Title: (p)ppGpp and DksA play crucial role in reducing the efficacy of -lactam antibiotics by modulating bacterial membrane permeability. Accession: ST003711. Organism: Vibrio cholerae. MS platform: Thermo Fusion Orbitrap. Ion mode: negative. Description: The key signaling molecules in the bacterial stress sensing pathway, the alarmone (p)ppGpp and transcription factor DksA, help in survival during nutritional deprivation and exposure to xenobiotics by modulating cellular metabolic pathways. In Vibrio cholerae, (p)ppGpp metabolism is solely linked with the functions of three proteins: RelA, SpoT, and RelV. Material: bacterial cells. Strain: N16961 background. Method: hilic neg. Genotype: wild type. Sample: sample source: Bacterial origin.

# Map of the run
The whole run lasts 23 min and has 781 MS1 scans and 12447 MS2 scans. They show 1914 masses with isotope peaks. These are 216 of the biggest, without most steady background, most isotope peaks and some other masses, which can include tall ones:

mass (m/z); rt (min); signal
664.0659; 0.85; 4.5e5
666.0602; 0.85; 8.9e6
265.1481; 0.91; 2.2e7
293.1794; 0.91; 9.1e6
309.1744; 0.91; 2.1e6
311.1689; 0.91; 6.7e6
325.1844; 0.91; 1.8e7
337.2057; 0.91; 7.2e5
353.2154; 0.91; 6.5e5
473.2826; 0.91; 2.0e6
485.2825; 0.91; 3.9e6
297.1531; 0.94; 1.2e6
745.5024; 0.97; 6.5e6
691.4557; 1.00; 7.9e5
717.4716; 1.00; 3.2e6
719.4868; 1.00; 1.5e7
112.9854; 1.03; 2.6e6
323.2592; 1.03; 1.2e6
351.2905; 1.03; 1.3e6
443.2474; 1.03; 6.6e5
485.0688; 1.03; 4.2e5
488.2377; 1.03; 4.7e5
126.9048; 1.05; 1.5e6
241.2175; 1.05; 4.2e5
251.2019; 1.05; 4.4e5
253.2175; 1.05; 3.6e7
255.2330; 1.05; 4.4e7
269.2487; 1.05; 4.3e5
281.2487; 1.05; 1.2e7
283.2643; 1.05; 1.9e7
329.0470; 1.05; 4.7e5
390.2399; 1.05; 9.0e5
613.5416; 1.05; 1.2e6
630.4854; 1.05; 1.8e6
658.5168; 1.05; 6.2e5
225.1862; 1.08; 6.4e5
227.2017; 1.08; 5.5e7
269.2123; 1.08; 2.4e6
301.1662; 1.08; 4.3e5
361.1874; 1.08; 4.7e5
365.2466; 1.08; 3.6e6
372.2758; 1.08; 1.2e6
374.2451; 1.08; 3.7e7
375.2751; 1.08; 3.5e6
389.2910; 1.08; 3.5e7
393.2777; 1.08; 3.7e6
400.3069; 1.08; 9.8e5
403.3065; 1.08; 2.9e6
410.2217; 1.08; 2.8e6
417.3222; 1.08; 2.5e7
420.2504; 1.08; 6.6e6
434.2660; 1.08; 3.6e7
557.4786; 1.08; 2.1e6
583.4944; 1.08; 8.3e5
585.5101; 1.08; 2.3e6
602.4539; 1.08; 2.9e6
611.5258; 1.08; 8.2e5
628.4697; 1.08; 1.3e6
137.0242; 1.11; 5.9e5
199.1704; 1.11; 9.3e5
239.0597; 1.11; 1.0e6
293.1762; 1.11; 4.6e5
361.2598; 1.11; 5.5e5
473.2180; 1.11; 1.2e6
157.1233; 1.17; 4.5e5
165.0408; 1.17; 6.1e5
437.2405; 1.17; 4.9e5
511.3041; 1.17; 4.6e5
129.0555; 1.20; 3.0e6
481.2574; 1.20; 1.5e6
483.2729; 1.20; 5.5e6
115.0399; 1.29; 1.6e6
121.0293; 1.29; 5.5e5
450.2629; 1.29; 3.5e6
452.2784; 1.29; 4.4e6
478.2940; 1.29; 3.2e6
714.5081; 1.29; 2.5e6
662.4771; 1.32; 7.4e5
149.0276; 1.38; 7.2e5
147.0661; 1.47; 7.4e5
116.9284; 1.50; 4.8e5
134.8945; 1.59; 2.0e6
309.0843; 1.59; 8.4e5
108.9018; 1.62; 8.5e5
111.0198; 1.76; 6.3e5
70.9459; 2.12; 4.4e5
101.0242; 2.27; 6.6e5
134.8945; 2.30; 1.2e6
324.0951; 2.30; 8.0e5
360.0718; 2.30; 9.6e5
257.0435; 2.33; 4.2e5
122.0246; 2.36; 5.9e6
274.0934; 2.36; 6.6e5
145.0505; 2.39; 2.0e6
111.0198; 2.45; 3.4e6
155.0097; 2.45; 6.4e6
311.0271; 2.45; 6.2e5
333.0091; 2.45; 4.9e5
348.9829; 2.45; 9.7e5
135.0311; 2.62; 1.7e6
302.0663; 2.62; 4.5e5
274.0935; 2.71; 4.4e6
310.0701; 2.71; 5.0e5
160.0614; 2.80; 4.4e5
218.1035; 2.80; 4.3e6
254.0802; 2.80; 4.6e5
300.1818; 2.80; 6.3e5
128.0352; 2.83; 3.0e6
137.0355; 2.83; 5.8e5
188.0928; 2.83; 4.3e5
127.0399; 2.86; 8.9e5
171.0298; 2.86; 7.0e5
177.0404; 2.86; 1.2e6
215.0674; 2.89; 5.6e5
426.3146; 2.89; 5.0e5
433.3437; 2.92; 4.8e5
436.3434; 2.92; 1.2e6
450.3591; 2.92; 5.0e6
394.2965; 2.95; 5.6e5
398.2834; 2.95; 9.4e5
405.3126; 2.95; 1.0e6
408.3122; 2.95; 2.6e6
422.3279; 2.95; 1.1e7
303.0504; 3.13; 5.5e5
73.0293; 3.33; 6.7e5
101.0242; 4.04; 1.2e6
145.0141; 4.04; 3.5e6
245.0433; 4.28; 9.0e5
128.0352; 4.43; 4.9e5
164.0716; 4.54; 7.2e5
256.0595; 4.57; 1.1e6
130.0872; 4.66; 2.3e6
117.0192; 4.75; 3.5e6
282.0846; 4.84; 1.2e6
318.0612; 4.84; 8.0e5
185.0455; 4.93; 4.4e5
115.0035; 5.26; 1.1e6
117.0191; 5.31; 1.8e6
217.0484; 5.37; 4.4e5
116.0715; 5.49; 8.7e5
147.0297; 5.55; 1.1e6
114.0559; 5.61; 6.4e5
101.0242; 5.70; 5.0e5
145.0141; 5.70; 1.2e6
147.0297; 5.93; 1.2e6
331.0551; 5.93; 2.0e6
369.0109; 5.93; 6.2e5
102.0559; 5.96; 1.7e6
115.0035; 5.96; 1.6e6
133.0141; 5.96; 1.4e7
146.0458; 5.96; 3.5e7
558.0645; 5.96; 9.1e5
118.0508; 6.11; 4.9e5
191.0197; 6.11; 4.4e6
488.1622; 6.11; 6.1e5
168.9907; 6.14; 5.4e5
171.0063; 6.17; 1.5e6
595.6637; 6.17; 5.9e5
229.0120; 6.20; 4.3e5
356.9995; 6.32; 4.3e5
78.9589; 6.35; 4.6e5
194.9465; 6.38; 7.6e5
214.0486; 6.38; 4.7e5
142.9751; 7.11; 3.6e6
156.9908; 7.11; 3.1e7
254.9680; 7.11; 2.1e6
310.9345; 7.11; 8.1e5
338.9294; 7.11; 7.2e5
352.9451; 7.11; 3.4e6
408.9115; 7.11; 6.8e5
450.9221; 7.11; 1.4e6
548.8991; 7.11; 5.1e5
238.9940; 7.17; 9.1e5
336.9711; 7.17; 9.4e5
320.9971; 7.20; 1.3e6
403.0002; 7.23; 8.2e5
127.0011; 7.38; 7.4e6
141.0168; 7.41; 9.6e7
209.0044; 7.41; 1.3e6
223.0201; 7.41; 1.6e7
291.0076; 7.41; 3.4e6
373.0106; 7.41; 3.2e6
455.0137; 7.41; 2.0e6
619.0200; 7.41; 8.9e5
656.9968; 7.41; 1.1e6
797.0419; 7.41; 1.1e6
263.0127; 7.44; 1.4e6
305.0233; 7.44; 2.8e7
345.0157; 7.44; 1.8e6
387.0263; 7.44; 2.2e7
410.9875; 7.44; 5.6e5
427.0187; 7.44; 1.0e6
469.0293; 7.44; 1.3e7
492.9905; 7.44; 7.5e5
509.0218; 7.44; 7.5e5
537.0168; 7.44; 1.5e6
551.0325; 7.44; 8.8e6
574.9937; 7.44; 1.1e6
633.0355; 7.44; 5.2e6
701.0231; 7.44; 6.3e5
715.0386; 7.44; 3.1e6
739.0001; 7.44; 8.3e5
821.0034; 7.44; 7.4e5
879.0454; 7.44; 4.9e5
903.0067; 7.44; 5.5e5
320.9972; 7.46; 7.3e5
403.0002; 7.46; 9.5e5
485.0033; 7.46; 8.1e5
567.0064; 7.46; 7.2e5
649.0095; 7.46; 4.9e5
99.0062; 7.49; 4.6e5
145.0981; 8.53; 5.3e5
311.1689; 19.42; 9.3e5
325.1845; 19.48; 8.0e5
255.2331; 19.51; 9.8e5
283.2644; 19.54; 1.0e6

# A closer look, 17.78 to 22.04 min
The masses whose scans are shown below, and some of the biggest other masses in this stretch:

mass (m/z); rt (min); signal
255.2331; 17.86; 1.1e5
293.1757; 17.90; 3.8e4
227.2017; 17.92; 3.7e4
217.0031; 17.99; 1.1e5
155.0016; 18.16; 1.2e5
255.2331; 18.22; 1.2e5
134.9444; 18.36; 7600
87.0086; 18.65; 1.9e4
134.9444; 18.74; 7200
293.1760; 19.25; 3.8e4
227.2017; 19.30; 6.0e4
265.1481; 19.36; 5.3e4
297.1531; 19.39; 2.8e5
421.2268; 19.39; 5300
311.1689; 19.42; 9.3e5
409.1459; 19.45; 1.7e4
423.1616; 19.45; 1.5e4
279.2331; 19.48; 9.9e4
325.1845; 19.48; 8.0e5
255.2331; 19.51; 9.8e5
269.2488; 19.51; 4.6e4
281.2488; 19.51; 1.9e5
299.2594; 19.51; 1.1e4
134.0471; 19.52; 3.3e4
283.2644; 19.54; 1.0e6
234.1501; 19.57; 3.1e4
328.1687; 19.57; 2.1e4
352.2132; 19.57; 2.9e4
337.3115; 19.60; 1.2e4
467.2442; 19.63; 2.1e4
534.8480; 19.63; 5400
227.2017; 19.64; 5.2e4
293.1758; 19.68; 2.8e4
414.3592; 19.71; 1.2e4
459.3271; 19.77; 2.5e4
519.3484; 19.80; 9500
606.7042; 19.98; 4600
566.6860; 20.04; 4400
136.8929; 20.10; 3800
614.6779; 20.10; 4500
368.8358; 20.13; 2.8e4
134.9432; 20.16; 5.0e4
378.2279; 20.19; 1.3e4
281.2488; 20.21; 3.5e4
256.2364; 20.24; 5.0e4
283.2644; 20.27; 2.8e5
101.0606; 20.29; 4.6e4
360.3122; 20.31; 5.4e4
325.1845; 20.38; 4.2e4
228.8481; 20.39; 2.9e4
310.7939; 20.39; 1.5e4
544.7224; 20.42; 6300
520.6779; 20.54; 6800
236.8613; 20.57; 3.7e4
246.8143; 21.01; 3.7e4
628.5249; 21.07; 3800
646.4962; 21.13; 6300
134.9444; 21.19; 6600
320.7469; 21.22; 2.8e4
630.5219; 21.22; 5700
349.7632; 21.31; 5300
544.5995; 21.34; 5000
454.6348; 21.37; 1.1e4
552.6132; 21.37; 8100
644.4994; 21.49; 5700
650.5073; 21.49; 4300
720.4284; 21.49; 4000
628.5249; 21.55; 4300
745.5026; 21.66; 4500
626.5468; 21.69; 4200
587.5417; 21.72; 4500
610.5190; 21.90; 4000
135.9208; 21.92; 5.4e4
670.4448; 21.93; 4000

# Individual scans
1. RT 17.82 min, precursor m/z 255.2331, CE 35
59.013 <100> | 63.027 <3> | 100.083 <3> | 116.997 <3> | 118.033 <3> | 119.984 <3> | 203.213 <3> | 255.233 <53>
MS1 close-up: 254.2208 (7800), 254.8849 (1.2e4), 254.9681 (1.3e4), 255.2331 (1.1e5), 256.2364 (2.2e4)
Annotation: C16H31O2-; most likely C16H32O2 as [M-H]-. No structure assigned.
Candidates for C16H32O2 [M-H]-, with the chance of each: Tetradecyl acetate, CCCCCCCCCCCCCCOC(C)=O (0.15) | not listed (0.85)
Assigned peaks: 255.233 C16H31O2- precursor | 59.013 C2H3O2-

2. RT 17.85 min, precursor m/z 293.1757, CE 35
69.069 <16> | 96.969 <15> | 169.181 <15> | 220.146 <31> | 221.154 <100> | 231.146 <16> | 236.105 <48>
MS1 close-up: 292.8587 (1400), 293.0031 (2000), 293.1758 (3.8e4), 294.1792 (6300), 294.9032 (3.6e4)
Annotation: Ion formula C17H25O4-; adduct and structure open.
Assigned peaks: 236.105 C13H16O4-• | 221.154 C14H21O2- loss of C3H4O2 | 220.146 C14H20O2-•

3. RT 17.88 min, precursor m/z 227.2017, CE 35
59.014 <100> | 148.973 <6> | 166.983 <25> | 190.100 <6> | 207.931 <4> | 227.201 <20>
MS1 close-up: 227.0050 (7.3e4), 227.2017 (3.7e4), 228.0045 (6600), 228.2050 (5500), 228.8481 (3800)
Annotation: C14H27O2-; most likely C14H28O2 as [M-H]-. No structure assigned. Likely class: Fatty Acyls.
Candidates for C14H28O2 [M-H]-, with the chance of each: Dodecyl acetate, CCCCCCCCCCCCOC(C)=O (0.11) | Myristic acid, CCCCCCCCCCCCCC(=O)O (0.10) | not listed (0.79)
Assigned peaks: 227.201 C14H27O2- precursor | 59.014 C2H3O2-

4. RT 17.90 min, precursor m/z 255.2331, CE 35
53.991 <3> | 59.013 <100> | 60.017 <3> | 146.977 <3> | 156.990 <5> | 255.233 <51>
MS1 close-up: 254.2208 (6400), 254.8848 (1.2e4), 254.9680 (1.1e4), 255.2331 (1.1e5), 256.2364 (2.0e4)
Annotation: C16H31O2-; most likely C16H32O2 as [M-H]-. No structure assigned. Likely class: Fatty Acyls.
Assigned peaks: 255.233 C16H31O2- precursor | 59.013 C2H3O2-

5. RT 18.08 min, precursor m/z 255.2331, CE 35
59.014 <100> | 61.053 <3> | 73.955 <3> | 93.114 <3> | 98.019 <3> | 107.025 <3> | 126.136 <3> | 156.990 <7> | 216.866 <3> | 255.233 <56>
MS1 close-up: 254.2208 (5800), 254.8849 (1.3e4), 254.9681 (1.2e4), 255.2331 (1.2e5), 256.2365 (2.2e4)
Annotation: C16H31O2-; most likely C16H32O2 as [M-H]-. No structure assigned.
Candidates for C16H32O2 [M-H]-, with the chance of each: Tetradecyl acetate, CCCCCCCCCCCCCCOC(C)=O (0.15) | tetradecan-2-yl acetate, CCCCCCCCCCCCC(C)OC(C)=O (0.03) | tetradecan-5-yl acetate, CCCCCCCCCC(CCCC)OC(C)=O (0.03) | not listed (0.79)
Assigned peaks: 255.233 C16H31O2- precursor | 59.014 C2H3O2-

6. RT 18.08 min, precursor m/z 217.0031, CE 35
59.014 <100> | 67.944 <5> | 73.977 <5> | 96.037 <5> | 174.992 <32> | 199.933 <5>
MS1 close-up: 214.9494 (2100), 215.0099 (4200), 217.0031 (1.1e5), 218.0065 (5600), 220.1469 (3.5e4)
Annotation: Formula candidates: C4H11O6P2- 0.21. Losses from the precursor: C2H2O to 174.992.

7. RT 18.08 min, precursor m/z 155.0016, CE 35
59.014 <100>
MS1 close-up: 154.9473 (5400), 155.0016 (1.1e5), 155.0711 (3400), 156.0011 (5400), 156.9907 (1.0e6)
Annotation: Ion formula probably C3H7O5S-. The call may need more than this one scan.
Candidates for C3H8O5S [M-H]-, with the chance of each: LLQ, O=S(=O)(O)CC(O)CO (0.45) | 2,2-dihydroxypropane-1-sulfonic acid, CC(O)(O)CS(=O)(=O)O (0.03) | not listed (0.52)
Assigned peaks: 59.014 C2H3O2- loss of CH4O3S

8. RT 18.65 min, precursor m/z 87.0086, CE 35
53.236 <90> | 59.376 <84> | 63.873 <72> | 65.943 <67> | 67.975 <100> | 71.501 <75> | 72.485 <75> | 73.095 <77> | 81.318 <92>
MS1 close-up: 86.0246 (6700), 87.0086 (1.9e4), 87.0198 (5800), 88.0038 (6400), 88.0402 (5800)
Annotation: Ion formula probably C3H3O3-. Another ion of the same compound would help confirm this. Some main peaks are unassigned, so the spectrum may be mixed.

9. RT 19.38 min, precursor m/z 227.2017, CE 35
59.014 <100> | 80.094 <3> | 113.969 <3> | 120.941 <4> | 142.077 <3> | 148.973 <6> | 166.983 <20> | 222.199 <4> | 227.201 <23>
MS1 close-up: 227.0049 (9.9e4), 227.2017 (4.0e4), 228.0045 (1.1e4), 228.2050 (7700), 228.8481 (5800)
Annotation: C14H27O2-; most likely C14H28O2 as [M-H]-. No structure assigned. Likely class: Fatty Acyls.
Candidates for C14H28O2 [M-H]-, with the chance of each: Dodecyl acetate, CCCCCCCCCCCCOC(C)=O (0.11) | Myristic acid, CCCCCCCCCCCCCC(=O)O (0.10) | not listed (0.79)
Assigned peaks: 227.201 C14H27O2- precursor | 59.014 C2H3O2-

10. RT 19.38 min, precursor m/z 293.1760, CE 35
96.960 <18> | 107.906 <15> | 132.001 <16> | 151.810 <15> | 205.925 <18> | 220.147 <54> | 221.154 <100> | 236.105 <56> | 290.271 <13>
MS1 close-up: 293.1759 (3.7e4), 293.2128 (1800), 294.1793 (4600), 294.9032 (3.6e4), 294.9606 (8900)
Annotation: Ion formula C17H25O4-; adduct and structure open.
Assigned peaks: 236.105 C13H16O4-• | 221.154 C14H21O2- loss of C3H4O2 | 220.147 C14H20O2-•

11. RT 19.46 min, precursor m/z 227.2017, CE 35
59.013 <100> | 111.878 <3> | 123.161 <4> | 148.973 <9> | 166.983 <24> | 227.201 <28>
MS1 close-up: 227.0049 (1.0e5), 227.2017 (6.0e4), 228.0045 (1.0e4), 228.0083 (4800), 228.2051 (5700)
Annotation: C14H27O2-; most likely C14H28O2 as [M-H]-. No structure assigned. Likely class: Fatty Acyls.
Candidates for C14H28O2 [M-H]-, with the chance of each: Dodecyl acetate, CCCCCCCCCCCCOC(C)=O (0.11) | Myristic acid, CCCCCCCCCCCCCC(=O)O (0.10) | not listed (0.79)
Assigned peaks: 227.201 C14H27O2- precursor | 59.013 C2H3O2-

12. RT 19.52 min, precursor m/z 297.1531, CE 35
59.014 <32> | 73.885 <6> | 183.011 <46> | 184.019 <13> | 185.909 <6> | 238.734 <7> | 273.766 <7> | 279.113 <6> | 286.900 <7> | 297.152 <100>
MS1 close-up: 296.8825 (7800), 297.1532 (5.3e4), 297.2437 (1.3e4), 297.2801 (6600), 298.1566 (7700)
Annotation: C16H25O3S-; most likely C16H26O3S as [M-H]-. No structure assigned. Likely class: Benzene and substituted derivatives.
Candidates for C16H26O3S [M-H]-, with the chance of each: 4-decan-2-ylbenzenesulfonic acid, CCCCCCCCC(C)c1ccc(S(=O)(=O)O)cc1 (0.09) | 4-decan-3-ylbenzenesulfonic acid, CCCCCCCC(CC)c1ccc(S(=O)(=O)O)cc1 (0.06) | not listed (0.85)
Assigned peaks: 297.152 C16H25O3S- precursor | 184.019 C8H8O3S-• | 183.011 C8H7O3S- | 59.014 C2H3O2-

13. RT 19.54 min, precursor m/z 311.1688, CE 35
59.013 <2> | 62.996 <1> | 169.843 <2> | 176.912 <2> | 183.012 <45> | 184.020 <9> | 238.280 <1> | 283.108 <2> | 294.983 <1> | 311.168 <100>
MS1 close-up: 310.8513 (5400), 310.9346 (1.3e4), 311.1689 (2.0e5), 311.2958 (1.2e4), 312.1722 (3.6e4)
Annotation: C17H27O3S-; most likely C17H28O3S as [M-H]-. No structure assigned. Likely class: Benzene and substituted derivatives.
Candidates for C17H28O3S [M-H]-, with the chance of each: 4-undecan-3-ylbenzenesulfonic acid, CCCCCCCCC(CC)c1ccc(S(=O)(=O)O)cc1 (0.13) | 4-undecan-6-ylbenzenesulfonic acid, CCCCCC(CCCCC)c1ccc(S(=O)(=O)O)cc1 (0.11) | C11-LAS, CCCCCCC(CCCC)c1ccc(S(=O)(=O)O)cc1 (0.07) | 4-undecan-2-ylbenzenesulfonic acid, CCCCCCCCCC(C)c1ccc(S(=O)(=O)O)cc1 (0.07) | not listed (0.62)
Assigned peaks: 311.168 C17H27O3S- precursor | 184.020 C8H8O3S-• | 183.012 C8H7O3S- | 59.013 C2H3O2-

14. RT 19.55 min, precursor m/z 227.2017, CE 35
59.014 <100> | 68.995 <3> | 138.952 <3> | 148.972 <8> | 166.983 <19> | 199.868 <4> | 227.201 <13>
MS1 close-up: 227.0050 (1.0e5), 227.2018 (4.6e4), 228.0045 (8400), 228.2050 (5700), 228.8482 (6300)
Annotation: C14H27O2-; most likely C14H28O2 as [M-H]-. No structure assigned. Likely class: Fatty Acyls.
Candidates for C14H28O2 [M-H]-, with the chance of each: Dodecyl acetate, CCCCCCCCCCCCOC(C)=O (0.11) | Myristic acid, CCCCCCCCCCCCCC(=O)O (0.10) | not listed (0.79)
Assigned peaks: 227.201 C14H27O2- precursor | 59.014 C2H3O2-

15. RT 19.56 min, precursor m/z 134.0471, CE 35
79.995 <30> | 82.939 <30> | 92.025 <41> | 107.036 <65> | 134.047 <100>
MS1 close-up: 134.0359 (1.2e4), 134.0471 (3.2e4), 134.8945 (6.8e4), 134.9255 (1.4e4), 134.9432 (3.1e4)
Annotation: Ion formula C5H4N5-; adduct and structure open.
Assigned peaks: 134.047 C5H4N5- precursor | 107.036 C4H3N4- loss of HCN | 92.025 C4H2N3- loss of CH2N2

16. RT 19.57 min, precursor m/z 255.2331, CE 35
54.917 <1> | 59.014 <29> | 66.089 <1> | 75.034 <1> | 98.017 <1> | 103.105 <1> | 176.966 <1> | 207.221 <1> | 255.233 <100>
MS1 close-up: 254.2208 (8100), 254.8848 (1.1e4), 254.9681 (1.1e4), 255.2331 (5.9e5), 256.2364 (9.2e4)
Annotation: Ion formula C16H31O2-; adduct and structure open.
Candidates for C16H32O2 [M-H]-, with the chance of each: tetradecan-2-yl acetate, CCCCCCCCCCCCC(C)OC(C)=O (0.08) | Tetradecyl acetate, CCCCCCCCCCCCCCOC(C)=O (0.05) | tetradecan-6-yl acetate, CCCCCCCCC(CCCCC)OC(C)=O (0.05) | tetradecan-7-yl acetate, CCCCCCCC(CCCCCC)OC(C)=O (0.04) | not listed (0.78)
Assigned peaks: 255.233 C16H31O2- precursor | 59.014 C2H3O2-

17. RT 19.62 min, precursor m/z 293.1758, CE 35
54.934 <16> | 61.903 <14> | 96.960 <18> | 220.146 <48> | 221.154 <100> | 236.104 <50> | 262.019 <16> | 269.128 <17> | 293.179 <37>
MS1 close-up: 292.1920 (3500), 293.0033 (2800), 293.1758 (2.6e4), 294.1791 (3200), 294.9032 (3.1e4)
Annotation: Ion formula C17H25O4-; adduct and structure open.
Assigned peaks: 236.104 C13H16O4-• | 221.154 C14H21O2- loss of C3H4O2 | 220.146 C14H20O2-•

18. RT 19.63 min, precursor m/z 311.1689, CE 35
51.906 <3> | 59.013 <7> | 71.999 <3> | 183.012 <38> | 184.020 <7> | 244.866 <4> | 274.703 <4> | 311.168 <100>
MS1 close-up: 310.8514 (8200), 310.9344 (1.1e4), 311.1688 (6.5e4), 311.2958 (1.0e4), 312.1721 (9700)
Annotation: C17H27O3S-; most likely C17H28O3S as [M-H]-. No structure assigned. Likely class: Benzene and substituted derivatives.
Candidates for C17H28O3S [M-H]-, with the chance of each: 4-undecan-3-ylbenzenesulfonic acid, CCCCCCCCC(CC)c1ccc(S(=O)(=O)O)cc1 (0.13) | 4-undecan-6-ylbenzenesulfonic acid, CCCCCC(CCCCC)c1ccc(S(=O)(=O)O)cc1 (0.11) | C11-LAS, CCCCCCC(CCCC)c1ccc(S(=O)(=O)O)cc1 (0.07) | 4-undecan-2-ylbenzenesulfonic acid, CCCCCCCCCC(C)c1ccc(S(=O)(=O)O)cc1 (0.07) | not listed (0.62)
Assigned peaks: 311.168 C17H27O3S- precursor | 184.020 C8H8O3S-• | 183.012 C8H7O3S- | 59.013 C2H3O2-

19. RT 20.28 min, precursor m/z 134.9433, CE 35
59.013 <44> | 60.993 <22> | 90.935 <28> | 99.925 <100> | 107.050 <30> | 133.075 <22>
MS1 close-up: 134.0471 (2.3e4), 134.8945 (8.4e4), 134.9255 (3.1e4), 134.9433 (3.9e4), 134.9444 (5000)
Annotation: Unassigned. The spectrum may be mixed.

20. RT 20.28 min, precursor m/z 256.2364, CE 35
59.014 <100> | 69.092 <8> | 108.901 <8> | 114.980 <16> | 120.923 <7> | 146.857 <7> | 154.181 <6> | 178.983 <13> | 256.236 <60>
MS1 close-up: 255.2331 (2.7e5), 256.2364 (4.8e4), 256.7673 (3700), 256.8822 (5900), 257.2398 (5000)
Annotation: C16H31O2-; most likely C16H32O2 as [M-H]-. No structure assigned. The selected precursor is its M+1 isotope peak.

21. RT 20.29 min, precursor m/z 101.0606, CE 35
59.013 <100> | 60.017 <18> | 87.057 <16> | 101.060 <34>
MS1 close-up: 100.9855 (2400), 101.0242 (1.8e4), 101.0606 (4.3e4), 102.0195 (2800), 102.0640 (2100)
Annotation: Ion formula C5H9O2-; adduct and structure open. A better scan would help confirm this.
Assigned peaks: 101.060 C5H9O2- precursor | 59.013 C2H3O2- loss of C3H6

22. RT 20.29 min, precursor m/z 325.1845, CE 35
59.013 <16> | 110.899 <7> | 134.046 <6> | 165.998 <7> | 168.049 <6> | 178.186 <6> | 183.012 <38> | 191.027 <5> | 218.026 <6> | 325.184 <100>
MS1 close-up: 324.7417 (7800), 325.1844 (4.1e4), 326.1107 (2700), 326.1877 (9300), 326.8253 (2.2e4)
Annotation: C18H29O3S-; most likely C18H30O3S as [M-H]-. No structure assigned. A better scan would help confirm this.
Candidates for C18H30O3S [M-H]-, with the chance of each: Dodecylbenzenesulfonic acid, CCCCCCCCCCCCc1ccc(S(=O)(=O)O)cc1 (0.26) | 4-dodecan-3-ylbenzenesulfonic acid, CCCCCCCCCC(CC)c1ccc(S(=O)(=O)O)cc1 (0.07) | not listed (0.67)
Assigned peaks: 325.184 C18H29O3S- precursor | 183.012 C8H7O3S- | 59.013 C2H3O2-

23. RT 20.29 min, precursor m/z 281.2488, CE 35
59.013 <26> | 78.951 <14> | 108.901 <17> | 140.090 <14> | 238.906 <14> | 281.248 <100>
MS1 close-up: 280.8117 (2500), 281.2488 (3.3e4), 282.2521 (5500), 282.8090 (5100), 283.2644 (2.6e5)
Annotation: Ion formula probably C18H33O2-.

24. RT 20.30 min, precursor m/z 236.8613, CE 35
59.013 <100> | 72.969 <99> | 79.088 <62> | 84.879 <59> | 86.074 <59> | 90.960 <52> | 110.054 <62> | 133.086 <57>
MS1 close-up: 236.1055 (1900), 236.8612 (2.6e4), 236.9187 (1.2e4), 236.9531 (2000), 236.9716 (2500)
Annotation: Likely inorganic or metal-containing ion. A better scan would help confirm this.

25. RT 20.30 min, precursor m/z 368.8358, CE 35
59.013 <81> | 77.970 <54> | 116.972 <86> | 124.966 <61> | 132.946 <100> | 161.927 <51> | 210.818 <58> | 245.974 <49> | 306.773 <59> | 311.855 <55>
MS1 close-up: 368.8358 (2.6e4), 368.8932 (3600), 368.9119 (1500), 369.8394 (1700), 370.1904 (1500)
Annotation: Likely inorganic or metal-containing ion.

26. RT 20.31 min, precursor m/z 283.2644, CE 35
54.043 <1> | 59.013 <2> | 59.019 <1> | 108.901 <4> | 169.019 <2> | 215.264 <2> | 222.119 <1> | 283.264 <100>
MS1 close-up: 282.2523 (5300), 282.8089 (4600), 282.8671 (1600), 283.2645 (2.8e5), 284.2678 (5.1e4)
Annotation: Ion formula probably C18H35O2-.

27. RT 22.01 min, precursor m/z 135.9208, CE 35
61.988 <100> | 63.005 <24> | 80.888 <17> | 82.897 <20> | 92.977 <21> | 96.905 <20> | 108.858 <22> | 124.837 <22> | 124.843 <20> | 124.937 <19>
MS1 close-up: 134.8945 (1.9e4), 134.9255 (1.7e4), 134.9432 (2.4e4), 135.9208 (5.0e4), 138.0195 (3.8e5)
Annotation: Likely inorganic or metal-containing ion.

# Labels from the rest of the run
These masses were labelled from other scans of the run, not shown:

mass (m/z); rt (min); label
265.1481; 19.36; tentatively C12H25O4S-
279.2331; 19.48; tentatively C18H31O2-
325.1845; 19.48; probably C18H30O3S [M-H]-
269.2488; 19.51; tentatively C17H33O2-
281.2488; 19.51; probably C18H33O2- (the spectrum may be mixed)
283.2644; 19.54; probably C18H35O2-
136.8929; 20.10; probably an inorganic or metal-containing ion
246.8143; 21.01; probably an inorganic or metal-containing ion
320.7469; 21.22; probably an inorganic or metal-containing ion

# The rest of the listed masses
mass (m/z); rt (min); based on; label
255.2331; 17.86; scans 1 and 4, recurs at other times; probably C16H32O2 [M-H]- (perhaps background, or a peak's tail)
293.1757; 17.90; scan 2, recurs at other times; C17H25O4- (perhaps background, or a peak's tail)
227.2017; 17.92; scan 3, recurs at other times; probably C14H28O2 [M-H]- (perhaps background, or a peak's tail)
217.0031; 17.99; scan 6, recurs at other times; not assigned (perhaps background, or a peak's tail)
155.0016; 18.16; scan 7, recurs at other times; tentatively C3H7O5S- (perhaps background, or a peak's tail)
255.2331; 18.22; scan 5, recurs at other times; probably C16H32O2 [M-H]- (perhaps background, or a peak's tail)
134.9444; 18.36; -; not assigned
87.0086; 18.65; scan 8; tentatively C3H3O3- (the spectrum may be mixed)
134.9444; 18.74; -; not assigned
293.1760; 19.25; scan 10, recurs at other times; C17H25O4- (perhaps background, or a peak's tail)
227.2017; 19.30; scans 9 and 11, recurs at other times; probably C14H28O2 [M-H]- (perhaps background, or a peak's tail)
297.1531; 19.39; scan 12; probably C16H26O3S [M-H]-
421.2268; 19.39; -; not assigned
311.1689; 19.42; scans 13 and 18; probably C17H28O3S [M-H]-
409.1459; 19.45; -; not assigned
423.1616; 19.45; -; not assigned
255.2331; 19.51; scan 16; C16H31O2-
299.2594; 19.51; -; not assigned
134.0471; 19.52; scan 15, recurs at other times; C5H4N5- (perhaps background, or a peak's tail)
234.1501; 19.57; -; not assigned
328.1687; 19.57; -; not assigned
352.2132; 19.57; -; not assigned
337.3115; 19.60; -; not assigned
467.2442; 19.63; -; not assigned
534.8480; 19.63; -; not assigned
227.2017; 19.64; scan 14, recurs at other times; probably C14H28O2 [M-H]- (perhaps background, or a peak's tail)
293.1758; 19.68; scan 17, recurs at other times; C17H25O4- (perhaps background, or a peak's tail)
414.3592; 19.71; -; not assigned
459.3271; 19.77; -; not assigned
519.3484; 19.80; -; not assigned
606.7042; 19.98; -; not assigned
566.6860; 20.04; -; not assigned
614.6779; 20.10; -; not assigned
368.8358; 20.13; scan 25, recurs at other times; probably an inorganic or metal-containing ion (perhaps background, or a peak's tail)
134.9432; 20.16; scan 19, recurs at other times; not assigned (perhaps background, or a peak's tail)
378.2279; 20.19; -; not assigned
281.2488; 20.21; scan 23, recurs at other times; tentatively C18H33O2- (perhaps background, or a peak's tail)
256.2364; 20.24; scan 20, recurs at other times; perhaps an isotope peak of C16H31O2- (perhaps background, or a peak's tail)
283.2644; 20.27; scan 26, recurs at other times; tentatively C18H35O2- (perhaps background, or a peak's tail)
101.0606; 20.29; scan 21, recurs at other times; probably C5H9O2- (perhaps background, or a peak's tail)
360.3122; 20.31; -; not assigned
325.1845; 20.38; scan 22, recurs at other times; probably C18H30O3S [M-H]- (perhaps background, or a peak's tail)
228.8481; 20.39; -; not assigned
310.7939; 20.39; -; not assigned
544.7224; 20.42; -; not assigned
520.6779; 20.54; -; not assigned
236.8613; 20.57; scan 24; probably an inorganic or metal-containing ion
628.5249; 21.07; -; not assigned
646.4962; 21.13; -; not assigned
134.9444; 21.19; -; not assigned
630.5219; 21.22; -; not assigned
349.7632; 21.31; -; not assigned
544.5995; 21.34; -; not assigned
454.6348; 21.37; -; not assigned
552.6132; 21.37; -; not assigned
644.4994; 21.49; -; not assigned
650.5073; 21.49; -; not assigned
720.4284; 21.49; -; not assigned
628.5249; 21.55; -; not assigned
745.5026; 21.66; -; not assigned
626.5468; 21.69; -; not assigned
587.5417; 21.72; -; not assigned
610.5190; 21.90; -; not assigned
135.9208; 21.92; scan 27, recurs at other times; probably an inorganic or metal-containing ion (perhaps background, or a peak's tail)
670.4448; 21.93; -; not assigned